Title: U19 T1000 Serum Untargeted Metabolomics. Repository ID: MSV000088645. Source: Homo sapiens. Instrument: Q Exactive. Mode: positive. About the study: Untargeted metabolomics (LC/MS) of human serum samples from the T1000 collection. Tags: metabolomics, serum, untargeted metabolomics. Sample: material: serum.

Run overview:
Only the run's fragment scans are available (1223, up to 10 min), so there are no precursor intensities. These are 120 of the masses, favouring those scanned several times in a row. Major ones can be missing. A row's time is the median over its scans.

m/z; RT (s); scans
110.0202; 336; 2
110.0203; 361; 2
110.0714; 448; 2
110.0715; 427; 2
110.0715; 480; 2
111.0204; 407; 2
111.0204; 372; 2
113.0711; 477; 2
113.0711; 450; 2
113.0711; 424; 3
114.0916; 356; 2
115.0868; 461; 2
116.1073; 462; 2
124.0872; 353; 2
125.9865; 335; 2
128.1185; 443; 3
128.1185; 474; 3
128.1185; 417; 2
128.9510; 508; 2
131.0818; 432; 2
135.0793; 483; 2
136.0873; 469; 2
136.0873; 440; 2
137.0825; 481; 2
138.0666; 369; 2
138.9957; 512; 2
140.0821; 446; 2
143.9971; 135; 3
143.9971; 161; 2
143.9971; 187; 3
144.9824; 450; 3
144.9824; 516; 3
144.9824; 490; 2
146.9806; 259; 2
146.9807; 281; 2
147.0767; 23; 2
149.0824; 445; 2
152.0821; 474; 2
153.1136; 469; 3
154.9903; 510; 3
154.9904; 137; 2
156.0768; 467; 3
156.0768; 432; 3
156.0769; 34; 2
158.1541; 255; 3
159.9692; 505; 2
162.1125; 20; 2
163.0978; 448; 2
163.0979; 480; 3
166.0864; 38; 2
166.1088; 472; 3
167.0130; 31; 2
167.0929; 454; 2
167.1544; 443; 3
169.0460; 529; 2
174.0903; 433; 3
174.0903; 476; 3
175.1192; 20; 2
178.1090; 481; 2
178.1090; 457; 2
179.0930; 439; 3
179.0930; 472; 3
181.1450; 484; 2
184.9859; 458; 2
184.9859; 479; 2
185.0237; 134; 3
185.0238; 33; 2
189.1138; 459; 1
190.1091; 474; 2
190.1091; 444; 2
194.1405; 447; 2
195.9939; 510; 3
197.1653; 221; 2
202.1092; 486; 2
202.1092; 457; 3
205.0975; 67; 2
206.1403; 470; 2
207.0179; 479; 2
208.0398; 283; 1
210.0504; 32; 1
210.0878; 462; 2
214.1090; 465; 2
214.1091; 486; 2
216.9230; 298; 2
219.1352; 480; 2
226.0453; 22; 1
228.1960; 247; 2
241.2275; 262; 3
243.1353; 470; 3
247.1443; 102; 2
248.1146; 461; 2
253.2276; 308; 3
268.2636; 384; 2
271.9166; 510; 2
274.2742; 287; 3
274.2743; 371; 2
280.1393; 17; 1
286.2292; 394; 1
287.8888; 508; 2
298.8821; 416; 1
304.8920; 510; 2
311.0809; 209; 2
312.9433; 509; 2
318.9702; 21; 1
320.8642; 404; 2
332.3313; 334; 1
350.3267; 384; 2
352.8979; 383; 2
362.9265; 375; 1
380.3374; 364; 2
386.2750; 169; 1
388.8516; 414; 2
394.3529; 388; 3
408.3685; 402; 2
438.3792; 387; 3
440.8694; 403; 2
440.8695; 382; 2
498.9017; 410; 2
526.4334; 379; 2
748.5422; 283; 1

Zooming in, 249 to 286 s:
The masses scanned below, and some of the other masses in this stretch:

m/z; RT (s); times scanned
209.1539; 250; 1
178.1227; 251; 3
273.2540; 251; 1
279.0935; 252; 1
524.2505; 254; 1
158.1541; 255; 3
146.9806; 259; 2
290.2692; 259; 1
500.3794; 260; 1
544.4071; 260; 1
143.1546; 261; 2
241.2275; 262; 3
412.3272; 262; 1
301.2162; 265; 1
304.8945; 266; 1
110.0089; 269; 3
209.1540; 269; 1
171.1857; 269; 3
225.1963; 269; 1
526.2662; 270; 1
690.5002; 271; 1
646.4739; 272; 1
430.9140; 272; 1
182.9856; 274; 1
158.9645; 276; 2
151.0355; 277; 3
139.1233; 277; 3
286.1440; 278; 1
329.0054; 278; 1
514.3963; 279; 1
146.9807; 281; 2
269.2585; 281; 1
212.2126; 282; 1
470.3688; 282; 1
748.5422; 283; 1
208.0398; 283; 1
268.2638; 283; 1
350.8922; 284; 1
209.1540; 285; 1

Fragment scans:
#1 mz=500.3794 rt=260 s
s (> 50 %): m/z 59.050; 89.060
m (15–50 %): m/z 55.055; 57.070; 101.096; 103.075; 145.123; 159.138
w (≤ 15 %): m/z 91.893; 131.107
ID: [M+NH4]+ of C24H50O9; a weak lead is CCCCOCCOCCOCCOCCOCCOCCOCCOCCOCCCC or something close to it. Confidence 0.51. Likely class: Organooxygen compounds.
Assigned peaks: 55.055 C4H7+ | 57.070 C4H9+ | 59.050 C3H7O+ | 89.060 C4H9O2+ | 101.096 C6H13O+ | 103.075 C5H11O2+ | 131.107 C7H15O2+ | 145.123 C8H17O2+ | 159.138 C9H19O2+
Possible structures for C24H50O9 [M+NH4]+ (probability): CCCCOCCOCCOCCOCCOCCOCCOCCOCCOCCCC 28% | CCCCOCCOCCOCC(C)OCC(C)OCC(C)OCC(C)OCCOCCO (in silico) 3% | something else 69%

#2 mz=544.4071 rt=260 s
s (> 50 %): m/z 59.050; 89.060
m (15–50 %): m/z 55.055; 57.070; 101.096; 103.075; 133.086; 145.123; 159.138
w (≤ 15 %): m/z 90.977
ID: Best ion formula, uncertain: C26H58NO10+. This spectrum alone may not be enough to confirm it. Confidence 0.62.
Assigned peaks: 55.055 C4H7+ | 57.070 C4H9+ | 59.050 C3H7O+ | 89.060 C4H9O2+ | 101.096 C6H13O+ | 103.075 C5H11O2+ | 133.086 C6H13O3+ | 145.123 C8H17O2+ | 159.138 C9H19O2+

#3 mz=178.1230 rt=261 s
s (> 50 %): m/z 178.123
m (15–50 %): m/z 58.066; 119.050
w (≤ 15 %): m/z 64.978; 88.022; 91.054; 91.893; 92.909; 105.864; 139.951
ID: Ion formula C11H16NO+; adduct and structure open. A better scan would help confirm this. Confidence 0.97.
Assigned peaks: 58.066 C3H8N+ | 91.054 C7H7+ (C4H9NO lost) | 119.050 C8H7O+ (C3H9N lost) | 178.123 precursor
Possible structures for C11H16NO [M]+ (probability): (2-formylphenyl)methyl-trimethylazanium, C[N+](C)(C)Cc1ccccc1C=O 17% | [(E)-2-(4-hydroxyphenyl)ethenyl]-trimethylazanium, C[N+](C)(C)C=Cc1ccc(O)cc1 8% | (3-formylphenyl)methyl-trimethylazanium, C[N+](C)(C)Cc1cccc(C=O)c1 4% | trimethyl(phenacyl)azanium, C[N+](C)(C)CC(=O)c1ccccc1 4% | something else 67%

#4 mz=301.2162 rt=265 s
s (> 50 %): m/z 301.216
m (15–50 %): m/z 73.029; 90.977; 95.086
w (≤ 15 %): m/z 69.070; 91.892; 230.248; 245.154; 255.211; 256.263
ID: Ion formula C20H29O2+; adduct and structure open.

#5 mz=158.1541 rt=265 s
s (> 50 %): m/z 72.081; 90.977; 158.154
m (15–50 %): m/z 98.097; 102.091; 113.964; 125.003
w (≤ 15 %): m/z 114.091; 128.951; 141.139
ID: Ion C9H20NO+, likely [M+H]+ of C9H19NO; structure open.

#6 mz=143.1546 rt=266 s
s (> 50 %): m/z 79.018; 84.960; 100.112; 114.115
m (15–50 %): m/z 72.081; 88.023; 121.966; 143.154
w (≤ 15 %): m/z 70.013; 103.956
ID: Ion C8H19N2+, likely [M+H]+ of C8H18N2; structure open. Confidence 0.74.
Assigned peaks: 72.081 C4H10N+ (C4H9N lost) | 100.112 C6H14N+ (C2H5N lost) | 143.154 precursor

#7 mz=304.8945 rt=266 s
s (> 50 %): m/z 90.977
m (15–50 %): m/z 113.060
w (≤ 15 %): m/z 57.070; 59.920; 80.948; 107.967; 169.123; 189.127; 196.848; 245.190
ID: Reads as inorganic or metal-containing ion. A better scan would help confirm this. Confidence 0.78.

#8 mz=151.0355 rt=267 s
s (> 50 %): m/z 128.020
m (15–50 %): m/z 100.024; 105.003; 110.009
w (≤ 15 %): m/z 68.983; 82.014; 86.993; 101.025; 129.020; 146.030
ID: Probably not a sample metabolite as such: magnesium adduct ion, MgC5H7N2O2+. Confidence 0.79.

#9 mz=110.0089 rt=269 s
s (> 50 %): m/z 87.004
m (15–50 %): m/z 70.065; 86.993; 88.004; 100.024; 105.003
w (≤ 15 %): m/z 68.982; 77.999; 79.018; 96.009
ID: Probably not a sample metabolite as such: magnesium adduct ion, MgC3H4NO2+. Confidence 0.94.

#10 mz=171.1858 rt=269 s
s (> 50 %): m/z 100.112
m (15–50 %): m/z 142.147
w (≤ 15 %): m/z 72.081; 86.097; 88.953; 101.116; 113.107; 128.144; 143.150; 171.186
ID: Ion C10H23N2+, likely [M+H]+ of C10H22N2; structure open. Confidence 0.89.
Assigned peaks: 72.081 C4H10N+ (C6H13N lost) | 86.097 C5H12N+ (C5H11N lost) | 100.112 C6H14N+ (C4H9N lost) | 113.107 C6H13N2+ (C4H10 lost) | 128.144 C8H18N+ (C2H5N lost) | 171.186 precursor
Possible structures for C10H22N2 [M+H]+ (probability): N,N,N',N'-tetraethylethene-1,2-diamine, CCN(C=CN(CC)CC)CC 17% | something else 83%

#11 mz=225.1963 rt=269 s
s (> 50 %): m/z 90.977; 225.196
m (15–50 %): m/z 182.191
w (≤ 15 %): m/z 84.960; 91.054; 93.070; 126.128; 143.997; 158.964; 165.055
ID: Ion formula C13H25N2O+; adduct and structure open. A better scan would help confirm this. Much of the strong signal is not assigned to this ion.

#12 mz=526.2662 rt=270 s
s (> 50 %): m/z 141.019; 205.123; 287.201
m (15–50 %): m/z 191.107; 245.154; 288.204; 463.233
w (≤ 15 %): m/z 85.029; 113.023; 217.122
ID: Ion C26H40NO10+, likely [M+NH4]+ of C26H36O10; structure open. Confidence 0.88. Likely class: Prenol lipids.
Assigned peaks: 85.029 C4H5O2+ | 113.023 C5H5O3+ | 141.019 C6H5O4+ | 191.107 C12H15O2+ | 205.123 C13H17O2+ | 217.122 C14H17O2+ | 245.154 C16H21O2+ | 287.201 C19H27O2+ | 463.233 C25H35O8+ (CH5NO2 lost)

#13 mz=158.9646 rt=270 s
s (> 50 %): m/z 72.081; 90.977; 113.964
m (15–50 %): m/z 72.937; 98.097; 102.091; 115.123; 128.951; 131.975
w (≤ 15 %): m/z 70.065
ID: Reads as salt cluster ion. A better scan would help confirm this. Confidence 0.78.

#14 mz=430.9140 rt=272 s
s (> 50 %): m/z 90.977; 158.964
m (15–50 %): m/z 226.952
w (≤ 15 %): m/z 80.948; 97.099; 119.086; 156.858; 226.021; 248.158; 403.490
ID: Reads as salt cluster ion. Confidence 0.84.

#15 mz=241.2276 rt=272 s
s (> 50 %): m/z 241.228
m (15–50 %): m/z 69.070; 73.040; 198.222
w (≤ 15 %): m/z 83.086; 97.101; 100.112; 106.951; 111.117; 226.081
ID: Ion C14H29N2O+, likely [M+H]+ of C14H28N2O; structure open. Confidence 0.87.
Assigned peaks: 69.070 C5H9+ | 73.040 C2H5N2O+ | 83.086 C6H11+ | 97.101 C7H13+ | 100.112 C6H14N+ | 111.117 C8H15+ | 198.222 C13H28N+ (HNCO lost) | 241.228 precursor
Possible structures for C14H28N2O [M+H]+ (probability): 5,5-dipentyl-1,3-diazinan-2-one, CCCCCC1(CCCCC)CNC(=O)NC1 8% | 4-undecylimidazolidin-2-one, CCCCCCCCCCCC1CNC(=O)N1 8% | something else 84%

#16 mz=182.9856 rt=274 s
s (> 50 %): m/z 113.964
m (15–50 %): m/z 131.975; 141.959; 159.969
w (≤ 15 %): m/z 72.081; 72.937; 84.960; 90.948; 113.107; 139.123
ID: Reads as inorganic or metal-containing ion. Confidence 0.80.

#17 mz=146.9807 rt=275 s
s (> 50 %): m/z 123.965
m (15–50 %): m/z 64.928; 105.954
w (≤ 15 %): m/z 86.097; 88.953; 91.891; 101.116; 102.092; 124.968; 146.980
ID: Reads as inorganic or metal-containing ion. Confidence 0.80.

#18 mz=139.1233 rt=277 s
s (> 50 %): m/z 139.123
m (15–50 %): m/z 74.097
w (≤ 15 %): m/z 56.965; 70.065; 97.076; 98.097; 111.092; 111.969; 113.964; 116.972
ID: Best ion formula, uncertain: C8H15N2+. This spectrum alone may not be enough to confirm it.

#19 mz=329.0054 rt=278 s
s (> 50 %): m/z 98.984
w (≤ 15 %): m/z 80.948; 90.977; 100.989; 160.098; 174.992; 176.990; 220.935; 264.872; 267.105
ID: Reads as inorganic or metal-containing ion. Confidence 0.80.

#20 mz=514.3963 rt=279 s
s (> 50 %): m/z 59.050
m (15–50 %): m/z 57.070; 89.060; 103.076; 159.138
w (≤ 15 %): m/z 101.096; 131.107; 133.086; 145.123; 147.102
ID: Best ion formula, uncertain: C25H56NO9+. Confidence 0.58.
Assigned peaks: 57.070 C4H9+ | 59.050 C3H7O+ | 89.060 C4H9O2+ | 101.096 C6H13O+ | 103.076 C5H11O2+ | 131.107 C7H15O2+ | 133.086 C6H13O3+ | 145.123 C8H17O2+ | 147.102 C7H15O3+ | 159.138 C9H19O2+

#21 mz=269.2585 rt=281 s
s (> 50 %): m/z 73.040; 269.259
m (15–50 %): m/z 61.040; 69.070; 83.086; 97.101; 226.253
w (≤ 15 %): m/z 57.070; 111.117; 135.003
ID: Ion C16H33N2O+, likely [M+H]+ of C16H32N2O; structure open. Confidence 0.81.
Assigned peaks: 57.070 C4H9+ | 69.070 C5H9+ | 73.040 C2H5N2O+ | 83.086 C6H11+ | 97.101 C7H13+ | 111.117 C8H15+ | 226.253 C15H32N+ (HNCO lost) | 269.259 precursor

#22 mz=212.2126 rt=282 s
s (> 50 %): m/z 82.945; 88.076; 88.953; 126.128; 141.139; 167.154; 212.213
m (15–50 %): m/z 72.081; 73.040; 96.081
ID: Ion C12H26N3+, likely [M+H]+ of C12H25N3; structure open. Confidence 0.86.
Assigned peaks: 72.081 C4H10N+ | 96.081 C6H10N+ | 126.128 C8H16N+ (C4H10N2 lost) | 141.139 C8H17N2+ (C4H9N lost) | 167.154 C10H19N2+ (C2H7N lost) | 212.213 precursor

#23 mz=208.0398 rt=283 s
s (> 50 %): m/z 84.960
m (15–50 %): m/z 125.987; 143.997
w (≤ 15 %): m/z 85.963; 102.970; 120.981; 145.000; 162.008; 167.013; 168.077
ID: Probably not a sample metabolite as such: calcium adduct ion, CaC7H10N3O2+. Confidence 0.80.

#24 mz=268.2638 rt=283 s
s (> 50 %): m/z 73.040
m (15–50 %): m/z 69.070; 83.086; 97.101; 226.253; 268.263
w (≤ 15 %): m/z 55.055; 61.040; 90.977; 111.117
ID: Ion formula C17H34NO+; adduct and structure open. A better scan would help confirm this. Much of the strong signal is not assigned to this ion.

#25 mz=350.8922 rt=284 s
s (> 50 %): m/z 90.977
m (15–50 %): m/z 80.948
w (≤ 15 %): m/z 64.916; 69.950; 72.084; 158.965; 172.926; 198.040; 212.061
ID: Reads as inorganic or metal-containing ion. Confidence 0.80.

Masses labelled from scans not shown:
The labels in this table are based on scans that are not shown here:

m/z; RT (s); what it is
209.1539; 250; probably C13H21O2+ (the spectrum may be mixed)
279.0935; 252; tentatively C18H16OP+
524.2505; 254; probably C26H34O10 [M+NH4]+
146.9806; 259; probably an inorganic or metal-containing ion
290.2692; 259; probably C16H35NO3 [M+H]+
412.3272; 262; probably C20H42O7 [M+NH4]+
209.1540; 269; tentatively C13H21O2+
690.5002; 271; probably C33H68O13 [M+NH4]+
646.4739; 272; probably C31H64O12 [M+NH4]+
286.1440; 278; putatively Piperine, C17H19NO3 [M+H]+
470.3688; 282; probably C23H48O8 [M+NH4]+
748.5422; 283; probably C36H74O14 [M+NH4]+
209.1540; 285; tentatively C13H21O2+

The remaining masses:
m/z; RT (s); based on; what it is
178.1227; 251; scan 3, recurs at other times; probably C11H16NO+ (perhaps background, or a peak's tail)
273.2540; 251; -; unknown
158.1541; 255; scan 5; probably C9H19NO [M+H]+
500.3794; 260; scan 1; tentatively CCCCOCCOCCOCCOCCOCCOCCOCCOCCOCCCC or an isomer, C24H50O9 [M+NH4]+, usually a lab contaminant
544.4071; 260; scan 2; tentatively C26H58NO10+
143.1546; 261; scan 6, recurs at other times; probably C8H18N2 [M+H]+ (perhaps background, or a peak's tail)
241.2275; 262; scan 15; probably C14H28N2O [M+H]+
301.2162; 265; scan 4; probably C20H29O2+
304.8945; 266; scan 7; probably an inorganic or metal-containing ion
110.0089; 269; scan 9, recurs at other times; probably a magnesium adduct ion (perhaps background, or a peak's tail)
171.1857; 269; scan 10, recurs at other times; probably C10H22N2 [M+H]+ (perhaps background, or a peak's tail)
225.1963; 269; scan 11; probably C13H25N2O+ (the spectrum may be mixed)
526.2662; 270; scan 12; probably C26H36O10 [M+NH4]+
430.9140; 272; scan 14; probably a salt cluster ion
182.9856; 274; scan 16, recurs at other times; probably an inorganic or metal-containing ion (perhaps background, or a peak's tail)
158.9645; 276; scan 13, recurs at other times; probably a salt cluster ion (perhaps background, or a peak's tail)
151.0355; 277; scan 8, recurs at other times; probably a magnesium adduct ion (perhaps background, or a peak's tail)
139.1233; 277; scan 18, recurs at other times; tentatively C8H15N2+ (perhaps background, or a peak's tail)
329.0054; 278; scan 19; probably an inorganic or metal-containing ion
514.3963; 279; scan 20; tentatively C25H56NO9+
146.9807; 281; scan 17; probably an inorganic or metal-containing ion
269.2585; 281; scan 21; probably C16H32N2O [M+H]+
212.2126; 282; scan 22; probably C12H25N3 [M+H]+
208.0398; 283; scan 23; probably a calcium adduct ion
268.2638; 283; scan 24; probably C17H34NO+ (the spectrum may be mixed)
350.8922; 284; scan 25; probably an inorganic or metal-containing ion